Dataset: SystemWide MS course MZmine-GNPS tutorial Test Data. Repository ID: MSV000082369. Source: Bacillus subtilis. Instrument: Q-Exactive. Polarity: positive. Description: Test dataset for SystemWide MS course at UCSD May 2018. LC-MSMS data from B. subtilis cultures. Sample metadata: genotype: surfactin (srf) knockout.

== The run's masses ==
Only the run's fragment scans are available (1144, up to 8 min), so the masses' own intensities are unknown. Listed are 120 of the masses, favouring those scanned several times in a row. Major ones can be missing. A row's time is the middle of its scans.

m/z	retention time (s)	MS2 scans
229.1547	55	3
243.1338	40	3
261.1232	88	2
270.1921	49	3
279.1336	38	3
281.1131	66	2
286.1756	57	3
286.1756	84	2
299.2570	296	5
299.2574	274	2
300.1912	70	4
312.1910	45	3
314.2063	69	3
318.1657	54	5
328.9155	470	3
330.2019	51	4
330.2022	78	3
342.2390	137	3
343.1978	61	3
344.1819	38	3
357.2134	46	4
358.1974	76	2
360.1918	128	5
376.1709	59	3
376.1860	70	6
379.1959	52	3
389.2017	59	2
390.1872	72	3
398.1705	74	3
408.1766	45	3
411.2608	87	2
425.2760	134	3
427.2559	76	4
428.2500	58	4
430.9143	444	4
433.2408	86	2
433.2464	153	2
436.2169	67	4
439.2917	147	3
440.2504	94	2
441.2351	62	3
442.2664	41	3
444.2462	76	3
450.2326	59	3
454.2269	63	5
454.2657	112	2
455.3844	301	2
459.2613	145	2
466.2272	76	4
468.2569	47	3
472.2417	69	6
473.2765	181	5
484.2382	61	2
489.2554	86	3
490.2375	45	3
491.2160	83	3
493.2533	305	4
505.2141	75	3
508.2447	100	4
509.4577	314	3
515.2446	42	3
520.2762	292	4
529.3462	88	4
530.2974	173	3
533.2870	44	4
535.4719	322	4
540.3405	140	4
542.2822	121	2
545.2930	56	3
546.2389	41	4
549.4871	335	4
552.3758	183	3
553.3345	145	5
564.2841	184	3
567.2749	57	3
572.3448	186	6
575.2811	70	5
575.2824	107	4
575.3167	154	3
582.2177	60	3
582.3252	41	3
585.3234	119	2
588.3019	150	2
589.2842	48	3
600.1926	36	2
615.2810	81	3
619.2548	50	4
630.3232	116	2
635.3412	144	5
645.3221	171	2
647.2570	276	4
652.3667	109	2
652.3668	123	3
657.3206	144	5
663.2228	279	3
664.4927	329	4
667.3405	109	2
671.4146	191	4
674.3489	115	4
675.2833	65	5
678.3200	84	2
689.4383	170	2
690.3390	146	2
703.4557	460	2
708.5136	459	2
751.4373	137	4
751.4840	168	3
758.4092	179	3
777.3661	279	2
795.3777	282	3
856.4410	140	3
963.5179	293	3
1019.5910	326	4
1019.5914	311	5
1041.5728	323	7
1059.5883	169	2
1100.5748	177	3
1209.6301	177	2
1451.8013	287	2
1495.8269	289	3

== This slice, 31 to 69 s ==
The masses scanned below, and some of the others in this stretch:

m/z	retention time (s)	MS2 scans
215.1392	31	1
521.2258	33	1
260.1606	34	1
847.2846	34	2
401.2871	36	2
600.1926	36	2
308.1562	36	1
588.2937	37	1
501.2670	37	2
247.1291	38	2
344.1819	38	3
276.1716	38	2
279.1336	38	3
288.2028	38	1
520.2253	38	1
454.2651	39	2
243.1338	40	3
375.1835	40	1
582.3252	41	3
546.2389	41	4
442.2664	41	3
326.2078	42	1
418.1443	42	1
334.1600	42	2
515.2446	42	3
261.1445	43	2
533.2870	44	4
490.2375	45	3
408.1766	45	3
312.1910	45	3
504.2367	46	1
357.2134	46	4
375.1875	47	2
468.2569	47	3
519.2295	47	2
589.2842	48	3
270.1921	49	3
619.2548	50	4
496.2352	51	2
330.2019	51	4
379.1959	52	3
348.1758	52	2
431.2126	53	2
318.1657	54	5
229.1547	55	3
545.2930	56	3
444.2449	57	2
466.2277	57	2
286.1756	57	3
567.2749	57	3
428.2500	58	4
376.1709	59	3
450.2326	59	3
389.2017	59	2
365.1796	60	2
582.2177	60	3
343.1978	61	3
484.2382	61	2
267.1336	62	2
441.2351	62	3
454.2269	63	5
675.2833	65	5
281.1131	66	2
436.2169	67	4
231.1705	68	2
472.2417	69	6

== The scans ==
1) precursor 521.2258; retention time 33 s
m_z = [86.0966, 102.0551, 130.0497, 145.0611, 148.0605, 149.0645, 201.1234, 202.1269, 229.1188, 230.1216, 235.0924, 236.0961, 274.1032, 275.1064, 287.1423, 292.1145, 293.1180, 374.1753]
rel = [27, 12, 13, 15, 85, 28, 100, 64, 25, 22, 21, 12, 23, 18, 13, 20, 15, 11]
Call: By mass alone: 145.0611 C5H9N2O3+, 130.0497 C5H8NO3+, 102.0551 C4H8NO2+, 86.0966 C5H12N+. Often a marker: 86.0966 (leucine or isoleucine immonium); isomers are possible. No confident formula. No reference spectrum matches.

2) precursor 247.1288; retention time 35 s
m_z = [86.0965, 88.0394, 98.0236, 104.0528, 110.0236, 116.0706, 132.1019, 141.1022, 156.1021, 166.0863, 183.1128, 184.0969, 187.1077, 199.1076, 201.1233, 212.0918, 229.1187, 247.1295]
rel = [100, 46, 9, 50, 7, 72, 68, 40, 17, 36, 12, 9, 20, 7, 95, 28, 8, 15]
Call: [M+H]+ of C10H18N2O5; a weak lead is Asp-Ile, CCC(C)C(NC(=O)C(N)CC(=O)O)C(=O)O or something close to it. Confidence 0.62. Class: Carboxylic acids and derivatives.
Peak formulas, by exact mass: 247.1295 C10H19N2O5+ precursor; 229.1187 C10H17N2O4+; 212.0918 C10H14NO4+; 201.1233 C9H17N2O3+; 199.1076 C9H15N2O3+; 187.1077 C8H15N2O3+; 184.0969 C9H14NO3+; 183.1128 C9H15N2O2+; 166.0863 C9H12NO2+; 156.1021 C8H14NO2+; 141.1022 C7H13N2O+; 132.1019 C6H14NO2+; 116.0706 C5H10NO2+; 110.0236 C5H4NO2+; 98.0236 C4H4NO2+; 88.0394 C3H6NO2+; 86.0965 C5H12N+

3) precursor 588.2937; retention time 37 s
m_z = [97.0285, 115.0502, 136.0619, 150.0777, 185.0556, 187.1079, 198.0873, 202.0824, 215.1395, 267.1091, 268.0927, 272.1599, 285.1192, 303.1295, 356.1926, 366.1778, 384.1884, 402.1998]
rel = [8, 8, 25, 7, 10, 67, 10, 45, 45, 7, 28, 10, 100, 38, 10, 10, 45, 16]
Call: By mass alone: 150.0777 C6H8N5+, 136.0619 C5H6N5+, 115.0502 C4H7N2O2+, 97.0285 C5H5O2+. Often a marker: 136.0619 (protonated adenine); isomers are possible. No confident formula. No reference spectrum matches.

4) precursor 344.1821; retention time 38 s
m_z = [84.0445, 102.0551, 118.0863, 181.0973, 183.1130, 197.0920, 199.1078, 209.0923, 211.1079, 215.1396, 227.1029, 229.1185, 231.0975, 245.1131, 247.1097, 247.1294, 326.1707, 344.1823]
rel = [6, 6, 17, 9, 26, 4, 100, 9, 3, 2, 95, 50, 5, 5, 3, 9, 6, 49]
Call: [M+H]+ of C15H25N3O6; a weak lead is Pro-Glu-Val, CC(C)C(NC(=O)C(CCC(=O)O)NC(=O)C1CCCN1)C(=O)O or something close to it. Confidence 0.62. Class: Carboxylic acids and derivatives.
Peak formulas, by exact mass: 344.1823 C15H26N3O6+ precursor; 326.1707 C15H24N3O5+; 247.1294 C10H19N2O5+; 245.1131 C10H17N2O5+; 231.0975 C9H15N2O5+; 229.1185 C10H17N2O4+; 227.1029 C10H15N2O4+; 209.0923 C10H13N2O3+; 199.1078 C9H15N2O3+; 183.1130 C9H15N2O2+; 181.0973 C9H13N2O2+; 118.0863 C5H12NO2+; 102.0551 C4H8NO2+; 84.0445 C4H6NO+

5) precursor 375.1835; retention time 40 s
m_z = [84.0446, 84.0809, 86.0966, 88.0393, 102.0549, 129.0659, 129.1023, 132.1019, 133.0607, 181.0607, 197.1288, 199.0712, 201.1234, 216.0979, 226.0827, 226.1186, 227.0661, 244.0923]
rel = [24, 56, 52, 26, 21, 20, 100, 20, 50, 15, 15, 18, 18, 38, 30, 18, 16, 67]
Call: By mass alone: 132.1019 C6H14NO2+, 129.1023 C6H13N2O+, 129.0659 C5H9N2O2+, 102.0549 C4H8NO2+, 88.0393 C3H6NO2+, 86.0966 C5H12N+, 84.0809 C5H10N+, 84.0446 C4H6NO+. Often a marker: 86.0966 (leucine or isoleucine immonium), 84.0809 (lysine or pipecolate immonium), 84.0446 (glutamate or glutamine fragment); isomers are possible. No confident formula. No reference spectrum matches.

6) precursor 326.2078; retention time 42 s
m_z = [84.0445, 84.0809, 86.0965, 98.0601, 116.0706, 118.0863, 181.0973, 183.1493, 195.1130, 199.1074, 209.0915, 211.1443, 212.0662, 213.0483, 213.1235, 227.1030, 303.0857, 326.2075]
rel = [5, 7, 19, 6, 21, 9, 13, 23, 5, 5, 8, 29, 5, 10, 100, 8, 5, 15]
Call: [M+H]+ of C16H27N3O4; a weak lead is Ile-Pro-Pro, CCC(C)C(N)C(=O)N1CCCC1C(=O)N1CCCC1C(=O)O or something close to it. Confidence 0.50.
Chance of each structure for C16H27N3O4 [M+H]+: Ile-Pro-Pro, CCC(C)C(N)C(=O)N1CCCC1C(=O)N1CCCC1C(=O)O, p=0.34; Leu-Pro-Pro, CC(C)CC(N)C(=O)N1CCCC1C(=O)N1CCCC1C(=O)O, p=0.24; not listed, p=0.42
Peak formulas, by exact mass: 326.2075 C16H28N3O4+ precursor; 227.1030 C10H15N2O4+; 213.1235 C10H17N2O3+; 212.0662 C8H10N3O4+; 211.1443 C11H19N2O2+; 209.0915 C10H13N2O3+; 199.1074 C9H15N2O3+; 195.1130 C10H15N2O2+; 183.1493 C10H19N2O+; 181.0973 C9H13N2O2+; 118.0863 C5H12NO2+; 116.0706 C5H10NO2+; 98.0601 C5H8NO+; 86.0965 C5H12N+; 84.0809 C5H10N+; 84.0445 C4H6NO+

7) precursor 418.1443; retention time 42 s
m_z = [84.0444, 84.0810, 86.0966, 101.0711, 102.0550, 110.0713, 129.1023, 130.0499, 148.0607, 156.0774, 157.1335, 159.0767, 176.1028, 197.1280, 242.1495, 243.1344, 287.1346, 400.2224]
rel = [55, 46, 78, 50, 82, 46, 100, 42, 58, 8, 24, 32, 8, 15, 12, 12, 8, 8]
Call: By mass alone: 159.0767 C6H11N2O3+, 157.1335 C8H17N2O+, 148.0607 C5H10NO4+, 130.0499 C5H8NO3+, 129.1023 C6H13N2O+, 110.0713 C5H8N3+, 102.0550 C4H8NO2+, 101.0711 C4H9N2O+, 86.0966 C5H12N+, 84.0810 C5H10N+, 84.0444 C4H6NO+. Often a marker: 110.0713 (histidine immonium), 86.0966 (leucine or isoleucine immonium), 84.0810 (lysine or pipecolate immonium); isomers are possible. Formula candidates: C16H24N3O10+ 0.08. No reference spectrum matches.

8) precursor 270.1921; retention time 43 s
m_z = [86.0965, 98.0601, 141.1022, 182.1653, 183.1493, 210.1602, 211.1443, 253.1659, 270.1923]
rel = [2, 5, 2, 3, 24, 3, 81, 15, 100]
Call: [M+H]+ of C12H23N5O2; a weak lead is cyclo(L-Leu-Arg), CC(C)CC1NC(=O)C(CCCNC(=N)N)NC1=O or something close to it. Confidence 0.51. Class: Carboxylic acids and derivatives.
Chance of each structure for C12H23N5O2 [M+H]+: cyclo(L-Leu-Arg), CC(C)CC1NC(=O)C(CCCNC(=N)N)NC1=O, p=0.36; CCC(C)C1NC(=O)C(CCCNC(=N)N)NC1=O (in silico), p=0.08; not listed, p=0.56
Peak formulas, by exact mass: 270.1923 C12H24N5O2+ precursor; 253.1659 C12H21N4O2+; 211.1443 C11H19N2O2+; 183.1493 C10H19N2O+; 98.0601 C5H8NO+

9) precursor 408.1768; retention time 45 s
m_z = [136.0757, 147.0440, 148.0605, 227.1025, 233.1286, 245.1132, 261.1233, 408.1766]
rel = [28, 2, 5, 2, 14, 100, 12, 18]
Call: Likely Tyr-Pro-Glu, NC(Cc1ccc(O)cc1)C(=O)N1CCCC1C(=O)NC(CCC(=O)O)C(=O)O or a close isomer (C19H25N3O7, [M+H]+). Confidence 0.77. Class: Polypeptides.
Peak formulas, by exact mass: 408.1766 C19H26N3O7+ precursor; 261.1233 C14H17N2O3+; 245.1132 C10H17N2O5+; 233.1286 C13H17N2O2+; 148.0605 C5H10NO4+; 136.0757 C8H10NO+

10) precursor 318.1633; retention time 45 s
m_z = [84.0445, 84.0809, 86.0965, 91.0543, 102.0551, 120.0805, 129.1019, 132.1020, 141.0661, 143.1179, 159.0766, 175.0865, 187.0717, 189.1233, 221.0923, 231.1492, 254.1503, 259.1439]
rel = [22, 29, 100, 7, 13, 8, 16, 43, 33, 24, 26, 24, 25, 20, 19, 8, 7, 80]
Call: By mass alone: 143.1179 C7H15N2O+, 132.1020 C6H14NO2+, 120.0805 C8H10N+, 102.0551 C4H8NO2+, 91.0543 C7H7+, 86.0965 C5H12N+, 84.0809 C5H10N+, 84.0445 C4H6NO+. Often a marker: 86.0965 (leucine or isoleucine immonium), 84.0809 (lysine or pipecolate immonium), 84.0445 (glutamate or glutamine fragment); isomers are possible. No confident formula. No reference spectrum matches.

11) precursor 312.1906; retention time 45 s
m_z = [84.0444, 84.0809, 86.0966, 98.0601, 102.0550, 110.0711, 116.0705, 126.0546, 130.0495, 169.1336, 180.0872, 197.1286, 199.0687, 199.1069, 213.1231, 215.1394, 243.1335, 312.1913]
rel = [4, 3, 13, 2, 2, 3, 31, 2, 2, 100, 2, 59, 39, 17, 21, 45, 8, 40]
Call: [M+H]+ of C15H25N3O4; a weak lead is Val-pro-pro, CC(C)C(N)C(=O)N1CCCC1C(=O)N1CCCC1C(=O)O or something close to it. Confidence 0.53.
Chance of each structure for C15H25N3O4 [M+H]+: Val-pro-pro, CC(C)C(N)C(=O)N1CCCC1C(=O)N1CCCC1C(=O)O, p=0.35; not listed, p=0.65
Peak formulas, by exact mass: 312.1913 C15H26N3O4+ precursor; 243.1335 C11H19N2O4+; 215.1394 C10H19N2O3+; 213.1231 C10H17N2O3+; 199.1069 C9H15N2O3+; 197.1286 C10H17N2O2+; 169.1336 C9H17N2O+; 116.0705 C5H10NO2+; 86.0966 C5H12N+

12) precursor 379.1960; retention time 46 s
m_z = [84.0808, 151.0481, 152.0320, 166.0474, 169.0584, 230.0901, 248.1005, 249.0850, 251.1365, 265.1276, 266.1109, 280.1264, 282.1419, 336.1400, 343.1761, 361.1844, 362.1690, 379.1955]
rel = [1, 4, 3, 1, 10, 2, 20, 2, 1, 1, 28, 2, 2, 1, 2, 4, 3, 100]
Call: Likely formula C16H28N4O5 ([M+Na]+, ion C16H28N4NaO5+). Confidence 0.85.
Peak formulas, by exact mass: 379.1955 C16H28N4NaO5+ precursor; 362.1690 C16H25N3NaO5+; 361.1844 C16H26N4NaO4+; 282.1419 C11H21N3NaO4+; 280.1264 C11H19N3NaO4+; 266.1109 C10H17N3NaO4+; 249.0850 C10H14N2NaO4+; 248.1005 C10H15N3NaO3+; 230.0901 C10H13N3NaO2+; 169.0584 C5H10N2NaO3+; 166.0474 C6H9NNaO3+; 152.0320 C5H7NNaO3+; 151.0481 C5H8N2NaO2+

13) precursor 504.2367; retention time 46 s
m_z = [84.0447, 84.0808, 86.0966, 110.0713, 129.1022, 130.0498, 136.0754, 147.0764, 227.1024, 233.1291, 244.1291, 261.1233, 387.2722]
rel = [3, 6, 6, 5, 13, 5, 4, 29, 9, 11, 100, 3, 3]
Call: By mass alone: 147.0764 C5H11N2O3+, 130.0498 C5H8NO3+, 129.1022 C6H13N2O+, 86.0966 C5H12N+, 84.0808 C5H10N+. Formula candidates: C22H38N3O8S+ 0.34. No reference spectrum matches.

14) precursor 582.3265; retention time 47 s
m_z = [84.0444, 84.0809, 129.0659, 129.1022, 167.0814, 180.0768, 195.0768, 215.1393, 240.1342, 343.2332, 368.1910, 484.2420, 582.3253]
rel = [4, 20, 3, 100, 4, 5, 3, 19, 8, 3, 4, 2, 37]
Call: Likely formula C26H43N7O8 ([M+H]+, ion C26H44N7O8+). Confidence 0.89.
Chance of each structure for C26H43N7O8 [M+H]+: CC(C)C(NC(=O)C1CCCN1C(=O)C(CCCCN)NC(=O)C(CCC(N)=O)NC(=O)C1CCC(=O)N1)C(=O)O (in silico), p=0.19; not listed, p=0.81
Peak formulas, by exact mass: 582.3253 C26H44N7O8+ precursor; 240.1342 C11H18N3O3+; 215.1393 C10H19N2O3+; 180.0768 C8H10N3O2+; 167.0814 C8H11N2O2+; 129.1022 C6H13N2O+; 84.0809 C5H10N+

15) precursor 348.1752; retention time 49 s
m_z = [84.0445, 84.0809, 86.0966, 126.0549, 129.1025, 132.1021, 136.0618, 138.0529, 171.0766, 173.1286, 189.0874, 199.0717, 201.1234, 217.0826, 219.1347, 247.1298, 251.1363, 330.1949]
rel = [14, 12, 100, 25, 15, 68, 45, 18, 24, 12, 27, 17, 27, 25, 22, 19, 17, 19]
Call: Tentative composition C14H26N3O7+. A better scan would help confirm this. Confidence 0.73.
Peak formulas, by exact mass: 247.1298 C10H19N2O5+; 219.1347 C9H19N2O4+; 217.0826 C8H13N2O5+; 201.1234 C9H17N2O3+; 199.0717 C8H11N2O4+; 189.0874 C7H13N2O4+; 173.1286 C8H17N2O2+; 171.0766 C7H11N2O3+; 132.1021 C6H14NO2+; 129.1025 C6H13N2O+; 126.0549 C6H8NO2+; 86.0966 C5H12N+; 84.0809 C5H10N+; 84.0445 C4H6NO+

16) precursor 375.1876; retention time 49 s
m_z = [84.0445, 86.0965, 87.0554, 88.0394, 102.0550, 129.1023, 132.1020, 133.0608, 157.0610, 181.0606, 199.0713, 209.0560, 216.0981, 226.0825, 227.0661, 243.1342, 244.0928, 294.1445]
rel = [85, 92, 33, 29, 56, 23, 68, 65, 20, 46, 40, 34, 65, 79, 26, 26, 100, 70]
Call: [M+H]+ of C15H26N4O7; a weak lead is Asp-Gln-Ile, CCC(C)C(NC(=O)C(CCC(N)=O)NC(=O)C(N)CC(=O)O)C(=O)O or something close to it. Confidence 0.51.
Peak formulas, by exact mass: 294.1445 C14H20N3O4+; 244.0928 C9H14N3O5+; 243.1342 C11H19N2O4+; 227.0661 C9H11N2O5+; 226.0825 C9H12N3O4+; 216.0981 C8H14N3O4+; 199.0713 C8H11N2O4+; 181.0606 C8H9N2O3+; 157.0610 C6H9N2O3+; 133.0608 C4H9N2O3+; 132.1020 C6H14NO2+; 129.1023 C6H13N2O+; 102.0550 C4H8NO2+; 88.0394 C3H6NO2+; 87.0554 C3H7N2O+; 86.0965 C5H12N+; 84.0445 C4H6NO+

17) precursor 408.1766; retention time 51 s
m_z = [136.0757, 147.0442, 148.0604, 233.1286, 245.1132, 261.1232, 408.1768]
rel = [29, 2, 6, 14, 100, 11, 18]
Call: Likely Tyr-Pro-Glu, NC(Cc1ccc(O)cc1)C(=O)N1CCCC1C(=O)NC(CCC(=O)O)C(=O)O or a close isomer (C19H25N3O7, [M+H]+). Confidence 0.77. Class: Polypeptides.
Peak formulas, by exact mass: 408.1768 C19H26N3O7+ precursor; 261.1232 C14H17N2O3+; 245.1132 C10H17N2O5+; 233.1286 C13H17N2O2+; 148.0604 C5H10NO4+; 136.0757 C8H10NO+

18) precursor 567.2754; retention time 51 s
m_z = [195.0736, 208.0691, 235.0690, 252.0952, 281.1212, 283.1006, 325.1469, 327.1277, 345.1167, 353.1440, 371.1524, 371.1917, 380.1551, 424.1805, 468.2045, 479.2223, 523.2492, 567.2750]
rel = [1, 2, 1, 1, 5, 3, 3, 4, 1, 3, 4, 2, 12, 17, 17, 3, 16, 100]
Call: Likely formula C23H40N6O9 ([M+Na]+, ion C23H40N6NaO9+). Confidence 0.83.
Chance of each structure for C23H40N6O9 [M+Na]+: CC(C)C(NC(=O)C1CCCN1C(=O)C(NC(=O)C(CCC(N)=O)NC(=O)C(N)C(C)O)C(C)O)C(=O)O (in silico), p=0.18; not listed, p=0.82
Peak formulas, by exact mass: 567.2750 C23H40N6NaO9+ precursor; 479.2223 C19H32N6NaO7+; 424.1805 C16H27N5NaO7+; 353.1440 C13H22N4NaO6+; 327.1277 C11H20N4NaO6+; 325.1469 C9H21N6O7+; 252.0952 C9H15N3NaO4+; 235.0690 C9H12N2NaO4+; 208.0691 C7H11N3NaO3+; 195.0736 C7H12N2NaO3+

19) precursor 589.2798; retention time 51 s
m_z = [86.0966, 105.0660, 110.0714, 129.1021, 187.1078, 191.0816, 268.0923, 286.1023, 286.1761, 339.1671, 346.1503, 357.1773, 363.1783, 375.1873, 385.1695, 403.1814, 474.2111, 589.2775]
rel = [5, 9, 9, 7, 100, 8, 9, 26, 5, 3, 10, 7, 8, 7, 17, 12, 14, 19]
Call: Likely formula C24H40N6O11 ([M+H]+, ion C24H41N6O11+). A better scan would help confirm this. Confidence 0.76.
Peak formulas, by exact mass: 589.2775 C24H41N6O11+ precursor; 403.1814 C16H27N4O8+; 363.1783 C16H23N6O4+; 346.1503 C15H24NO8+; 286.1761 C13H24N3O4+; 268.0923 C11H14N3O5+; 191.0816 C10H11N2O2+; 187.1078 C8H15N2O3+; 129.1021 C6H13N2O+; 110.0714 C5H8N3+; 105.0660 C3H9N2O2+; 86.0966 C5H12N+

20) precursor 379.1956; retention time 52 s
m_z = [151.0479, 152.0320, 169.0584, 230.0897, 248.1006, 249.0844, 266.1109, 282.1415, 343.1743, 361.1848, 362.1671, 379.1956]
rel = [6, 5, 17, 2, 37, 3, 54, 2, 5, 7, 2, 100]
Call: Likely formula C16H28N4O5 ([M+Na]+, ion C16H28N4NaO5+). Confidence 0.85.
Peak formulas, by exact mass: 379.1956 C16H28N4NaO5+ precursor; 361.1848 C16H26N4NaO4+; 266.1109 C10H17N3NaO4+; 249.0844 C10H14N2NaO4+; 248.1006 C10H15N3NaO3+; 230.0897 C10H13N3NaO2+; 169.0584 C5H10N2NaO3+; 152.0320 C5H7NNaO3+; 151.0479 C5H8N2NaO2+

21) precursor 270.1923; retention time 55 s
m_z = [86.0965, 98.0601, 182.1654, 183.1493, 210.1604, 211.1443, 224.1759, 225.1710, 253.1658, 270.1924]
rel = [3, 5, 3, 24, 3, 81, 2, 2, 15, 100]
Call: [M+H]+ of C12H23N5O2; a weak lead is cyclo(L-Leu-Arg), CC(C)CC1NC(=O)C(CCCNC(=N)N)NC1=O or something close to it. Confidence 0.51.
Chance of each structure for C12H23N5O2 [M+H]+: cyclo(L-Leu-Arg), CC(C)CC1NC(=O)C(CCCNC(=N)N)NC1=O, p=0.36; CCC(C)C1NC(=O)C(CCCNC(=N)N)NC1=O (in silico), p=0.08; not listed, p=0.56
Peak formulas, by exact mass: 270.1924 C12H24N5O2+ precursor; 253.1658 C12H21N4O2+; 211.1443 C11H19N2O2+; 210.1604 C11H20N3O+; 183.1493 C10H19N2O+; 98.0601 C5H8NO+

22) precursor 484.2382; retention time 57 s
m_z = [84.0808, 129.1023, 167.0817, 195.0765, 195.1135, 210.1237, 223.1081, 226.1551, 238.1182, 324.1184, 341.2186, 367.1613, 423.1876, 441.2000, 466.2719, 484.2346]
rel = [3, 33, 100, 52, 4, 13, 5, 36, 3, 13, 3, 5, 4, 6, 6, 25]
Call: Tentative composition C19H35N5NaO8+. This ion alone may not settle the call. Confidence 0.88.
Peak formulas, by exact mass: 484.2346 C19H35N5NaO8+ precursor; 367.1613 C16H23N4O6+; 324.1184 C14H21NaO7+•; 226.1551 C11H20N3O2+; 223.1081 C11H15N2O3+; 210.1237 C10H16N3O2+; 195.0765 C9H11N2O3+; 167.0817 C8H11N2O2+; 129.1023 C6H13N2O+

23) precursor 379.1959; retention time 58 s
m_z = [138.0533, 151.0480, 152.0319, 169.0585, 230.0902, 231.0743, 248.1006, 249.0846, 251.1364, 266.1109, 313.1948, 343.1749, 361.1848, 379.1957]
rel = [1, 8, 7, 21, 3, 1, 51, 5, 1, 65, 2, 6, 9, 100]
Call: Likely formula C16H28N4O5 ([M+Na]+, ion C16H28N4NaO5+). Confidence 0.85.
Peak formulas, by exact mass: 379.1957 C16H28N4NaO5+ precursor; 361.1848 C16H26N4NaO4+; 266.1109 C10H17N3NaO4+; 249.0846 C10H14N2NaO4+; 248.1006 C10H15N3NaO3+; 169.0585 C5H10N2NaO3+; 152.0319 C5H7NNaO3+; 151.0480 C5H8N2NaO2+

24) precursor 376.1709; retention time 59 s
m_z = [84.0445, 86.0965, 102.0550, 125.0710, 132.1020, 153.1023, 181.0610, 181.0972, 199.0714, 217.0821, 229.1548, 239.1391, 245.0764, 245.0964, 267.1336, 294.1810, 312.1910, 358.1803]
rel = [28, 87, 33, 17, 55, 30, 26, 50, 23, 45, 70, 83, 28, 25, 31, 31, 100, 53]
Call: Likely formula C15H25N3O8 ([M+H]+, ion C15H26N3O8+). Confidence 0.93. Class: Polypeptides.
Peak formulas, by exact mass: 267.1336 C13H19N2O4+; 245.0764 C9H13N2O6+; 239.1391 C12H19N2O3+; 229.1548 C11H21N2O3+; 217.0821 C8H13N2O5+; 199.0714 C8H11N2O4+; 181.0972 C9H13N2O2+; 181.0610 C8H9N2O3+; 153.1023 C8H13N2O+; 132.1020 C6H14NO2+; 125.0710 C6H9N2O+; 102.0550 C4H8NO2+; 86.0965 C5H12N+; 84.0445 C4H6NO+

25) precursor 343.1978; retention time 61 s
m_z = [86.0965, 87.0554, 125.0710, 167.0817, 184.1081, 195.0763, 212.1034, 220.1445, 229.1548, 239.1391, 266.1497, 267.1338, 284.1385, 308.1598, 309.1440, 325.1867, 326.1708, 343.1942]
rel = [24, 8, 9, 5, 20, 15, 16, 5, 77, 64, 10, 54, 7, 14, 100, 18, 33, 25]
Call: Tentative composition C15H27N4O5+. Confidence 0.77.
Peak formulas, by exact mass: 343.1942 C15H27N4O5+ precursor; 326.1708 C15H24N3O5+; 325.1867 C15H25N4O4+; 308.1598 C15H22N3O4+; 267.1338 C13H19N2O4+; 266.1497 C13H20N3O3+; 239.1391 C12H19N2O3+; 229.1548 C11H21N2O3+; 220.1445 C12H18N3O+; 212.1034 C9H14N3O3+; 195.0763 C9H11N2O3+; 184.1081 C8H14N3O2+; 167.0817 C8H11N2O2+; 125.0710 C6H9N2O+; 87.0554 C3H7N2O+; 86.0965 C5H12N+

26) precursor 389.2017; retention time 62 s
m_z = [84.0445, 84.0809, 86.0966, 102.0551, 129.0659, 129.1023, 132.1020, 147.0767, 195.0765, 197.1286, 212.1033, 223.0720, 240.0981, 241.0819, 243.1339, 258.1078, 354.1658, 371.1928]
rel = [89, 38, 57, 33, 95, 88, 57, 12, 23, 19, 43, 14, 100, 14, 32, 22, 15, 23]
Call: Precursor loses H2O + NH3 to 354.1658. By mass alone: 147.0767 C5H11N2O3+, 132.1020 C6H14NO2+, 129.1023 C6H13N2O+, 129.0659 C5H9N2O2+, 102.0551 C4H8NO2+, 86.0966 C5H12N+, 84.0809 C5H10N+, 84.0445 C4H6NO+. Often a marker: 86.0966 (leucine or isoleucine immonium), 84.0809 (lysine or pipecolate immonium), 84.0445 (glutamate or glutamine fragment); isomers are possible. Formula candidates: C16H29N4O7+ 0.41. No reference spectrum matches.

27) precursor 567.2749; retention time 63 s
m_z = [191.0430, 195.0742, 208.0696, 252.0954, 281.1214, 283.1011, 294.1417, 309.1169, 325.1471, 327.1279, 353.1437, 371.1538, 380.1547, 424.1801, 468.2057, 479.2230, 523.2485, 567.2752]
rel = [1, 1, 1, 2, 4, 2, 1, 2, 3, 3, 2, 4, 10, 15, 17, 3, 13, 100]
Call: Likely formula C23H40N6O9 ([M+Na]+, ion C23H40N6NaO9+). Confidence 0.83.
Chance of each structure for C23H40N6O9 [M+Na]+: CC(C)C(NC(=O)C1CCCN1C(=O)C(NC(=O)C(CCC(N)=O)NC(=O)C(N)C(C)O)C(C)O)C(=O)O (in silico), p=0.18; not listed, p=0.82
Peak formulas, by exact mass: 567.2752 C23H40N6NaO9+ precursor; 523.2485 C21H36N6NaO8+; 468.2057 C18H31N5NaO8+; 424.1801 C16H27N5NaO7+; 380.1547 C14H23N5NaO6+; 353.1437 C13H22N4NaO6+; 327.1279 C11H20N4NaO6+; 283.1011 C9H16N4NaO5+; 252.0954 C9H15N3NaO4+; 208.0696 C7H11N3NaO3+; 195.0742 C7H12N2NaO3+; 191.0430 C7H8N2NaO3+

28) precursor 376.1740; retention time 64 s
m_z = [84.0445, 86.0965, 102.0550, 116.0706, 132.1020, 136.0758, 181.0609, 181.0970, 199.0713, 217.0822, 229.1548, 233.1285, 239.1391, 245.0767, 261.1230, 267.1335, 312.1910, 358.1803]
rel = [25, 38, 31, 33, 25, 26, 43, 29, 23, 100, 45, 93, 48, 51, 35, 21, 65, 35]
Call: By mass alone: 136.0758 C8H10NO+, 132.1020 C6H14NO2+, 116.0706 C5H10NO2+, 102.0550 C4H8NO2+, 86.0965 C5H12N+, 84.0445 C4H6NO+. Often a marker: 136.0758 (tyrosine immonium), 86.0965 (leucine or isoleucine immonium), 84.0445 (glutamate or glutamine fragment); isomers are possible. No confident formula. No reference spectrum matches.

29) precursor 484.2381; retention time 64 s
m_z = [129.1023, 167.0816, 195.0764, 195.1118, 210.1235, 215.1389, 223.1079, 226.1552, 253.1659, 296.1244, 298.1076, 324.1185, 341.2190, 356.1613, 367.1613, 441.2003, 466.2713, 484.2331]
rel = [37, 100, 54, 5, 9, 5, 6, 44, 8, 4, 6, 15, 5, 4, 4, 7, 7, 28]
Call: Tentative composition C19H35N5NaO8+. This ion alone may not settle the call. Confidence 0.89.
Peak formulas, by exact mass: 484.2331 C19H35N5NaO8+ precursor; 341.2190 C16H29N4O4+; 324.1185 C14H21NaO7+•; 298.1076 C17H16NO4+; 296.1244 C13H18N3O5+; 253.1659 C12H21N4O2+; 226.1552 C11H20N3O2+; 223.1079 C11H15N2O3+; 215.1389 C10H19N2O3+; 210.1235 C10H16N3O2+; 195.0764 C9H11N2O3+; 167.0816 C8H11N2O2+; 129.1023 C6H13N2O+

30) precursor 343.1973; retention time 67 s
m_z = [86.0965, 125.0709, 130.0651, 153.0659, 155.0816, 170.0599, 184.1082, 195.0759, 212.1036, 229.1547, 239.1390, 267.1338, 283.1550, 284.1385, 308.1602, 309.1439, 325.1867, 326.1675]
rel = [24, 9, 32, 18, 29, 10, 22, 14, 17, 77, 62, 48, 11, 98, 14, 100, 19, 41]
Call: Precursor loses H2O to 325.1867, H2O + NH3 to 308.1602. By mass alone: 155.0816 C7H11N2O2+, 153.0659 C7H9N2O2+, 130.0651 C9H8N+, 125.0709 C6H9N2O+, 86.0965 C5H12N+. Often a marker: 130.0651 (indole methylene), 86.0965 (leucine or isoleucine immonium); isomers are possible. No confident formula. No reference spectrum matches.

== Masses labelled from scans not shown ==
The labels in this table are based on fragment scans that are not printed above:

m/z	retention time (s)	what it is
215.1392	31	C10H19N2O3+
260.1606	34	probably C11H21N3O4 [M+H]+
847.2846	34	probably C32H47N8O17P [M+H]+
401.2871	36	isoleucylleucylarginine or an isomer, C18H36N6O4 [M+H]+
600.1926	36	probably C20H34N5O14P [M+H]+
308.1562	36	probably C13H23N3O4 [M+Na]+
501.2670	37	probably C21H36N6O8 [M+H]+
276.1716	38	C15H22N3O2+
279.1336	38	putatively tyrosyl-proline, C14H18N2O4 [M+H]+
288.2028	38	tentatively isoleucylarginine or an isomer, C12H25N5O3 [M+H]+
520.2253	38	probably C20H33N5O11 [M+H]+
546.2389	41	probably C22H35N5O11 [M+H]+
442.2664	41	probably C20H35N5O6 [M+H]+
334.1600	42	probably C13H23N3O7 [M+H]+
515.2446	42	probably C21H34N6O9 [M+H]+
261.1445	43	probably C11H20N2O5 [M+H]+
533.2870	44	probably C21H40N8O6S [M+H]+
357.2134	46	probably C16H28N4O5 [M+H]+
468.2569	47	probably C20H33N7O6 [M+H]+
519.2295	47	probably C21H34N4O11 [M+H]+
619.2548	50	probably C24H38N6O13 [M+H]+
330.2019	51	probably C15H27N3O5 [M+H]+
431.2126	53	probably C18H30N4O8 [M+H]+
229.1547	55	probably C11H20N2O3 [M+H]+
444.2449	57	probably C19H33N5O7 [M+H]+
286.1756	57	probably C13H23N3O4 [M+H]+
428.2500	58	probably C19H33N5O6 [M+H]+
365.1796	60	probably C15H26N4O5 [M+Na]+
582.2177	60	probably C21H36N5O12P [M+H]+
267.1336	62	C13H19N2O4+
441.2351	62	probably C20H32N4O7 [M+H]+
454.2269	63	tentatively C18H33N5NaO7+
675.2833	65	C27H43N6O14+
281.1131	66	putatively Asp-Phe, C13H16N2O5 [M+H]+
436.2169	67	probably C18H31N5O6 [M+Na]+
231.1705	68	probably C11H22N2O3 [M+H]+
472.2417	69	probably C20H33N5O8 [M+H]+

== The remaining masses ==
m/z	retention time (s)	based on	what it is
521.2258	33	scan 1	unlabelled
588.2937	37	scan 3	unlabelled
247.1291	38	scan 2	tentatively Asp-Ile or an isomer, C10H18N2O5 [M+H]+
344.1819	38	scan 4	tentatively Pro-Glu-Val or an isomer, C15H25N3O6 [M+H]+
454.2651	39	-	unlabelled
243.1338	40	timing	probably [M+H-H2O]+ of the molecule that gives 261.1445 (C11H20N2O5)
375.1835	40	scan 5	unlabelled
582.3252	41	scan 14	probably C26H43N7O8 [M+H]+
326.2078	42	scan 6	tentatively Ile-Pro-Pro or an isomer, C16H27N3O4 [M+H]+
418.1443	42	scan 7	unlabelled
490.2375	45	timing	probably [M+Na]+ of the molecule that gives 468.2569 (C20H33N7O6)
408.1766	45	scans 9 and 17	likely Tyr-Pro-Glu or an isomer, C19H25N3O7 [M+H]+
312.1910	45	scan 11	tentatively Val-pro-pro or an isomer, C15H25N3O4 [M+H]+
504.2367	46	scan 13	unlabelled
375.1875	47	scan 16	tentatively Asp-Gln-Ile or an isomer, C15H26N4O7 [M+H]+
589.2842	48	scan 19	probably C24H40N6O11 [M+H]+
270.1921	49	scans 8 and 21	tentatively cyclo(L-Leu-Arg) or an isomer, C12H23N5O2 [M+H]+
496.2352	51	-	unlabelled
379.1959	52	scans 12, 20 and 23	probably C16H28N4O5 [M+Na]+
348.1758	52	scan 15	tentatively C14H26N3O7+
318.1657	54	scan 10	unlabelled
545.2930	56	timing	probably [M+H]+ of the molecule that gives 567.2749 (C23H40N6O9)
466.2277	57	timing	probably [M+Na]+ of the molecule that gives 444.2449 (C19H33N5O7)
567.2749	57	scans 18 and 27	probably C23H40N6O9 [M+Na]+
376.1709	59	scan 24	probably C15H25N3O8 [M+H]+
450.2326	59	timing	probably [M+Na]+ of the molecule that gives 428.2500 (C19H33N5O6)
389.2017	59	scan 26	unlabelled
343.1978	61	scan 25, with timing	probably [M+H]+ of the molecule that gives 365.1796 (C15H26N4O5)
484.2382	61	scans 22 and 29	tentatively C19H35N5NaO8+

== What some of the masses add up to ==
- At 43 s, 2 masses probably come from one molecule, C11H20N2O5: 261.1445 [M+H]+ and 243.1338 [M+H-H2O]+.
- At 47 s, 2 masses probably come from one molecule, C20H33N7O6: 468.2569 [M+H]+ and 490.2375 [M+Na]+.
- At 57 s, 2 masses probably come from one molecule, C19H33N5O7: 444.2449 [M+H]+ and 466.2277 [M+Na]+.
- At 57 s, 2 masses probably come from one molecule, C23H40N6O9: 567.2749 [M+Na]+ and 545.2930 [M+H]+.
- At 58 s, 2 masses probably come from one molecule, C19H33N5O6: 428.2500 [M+H]+ and 450.2326 [M+Na]+.
- At 60 s, 2 masses probably come from one molecule, C15H26N4O5: 365.1796 [M+Na]+ and 343.1978 [M+H]+.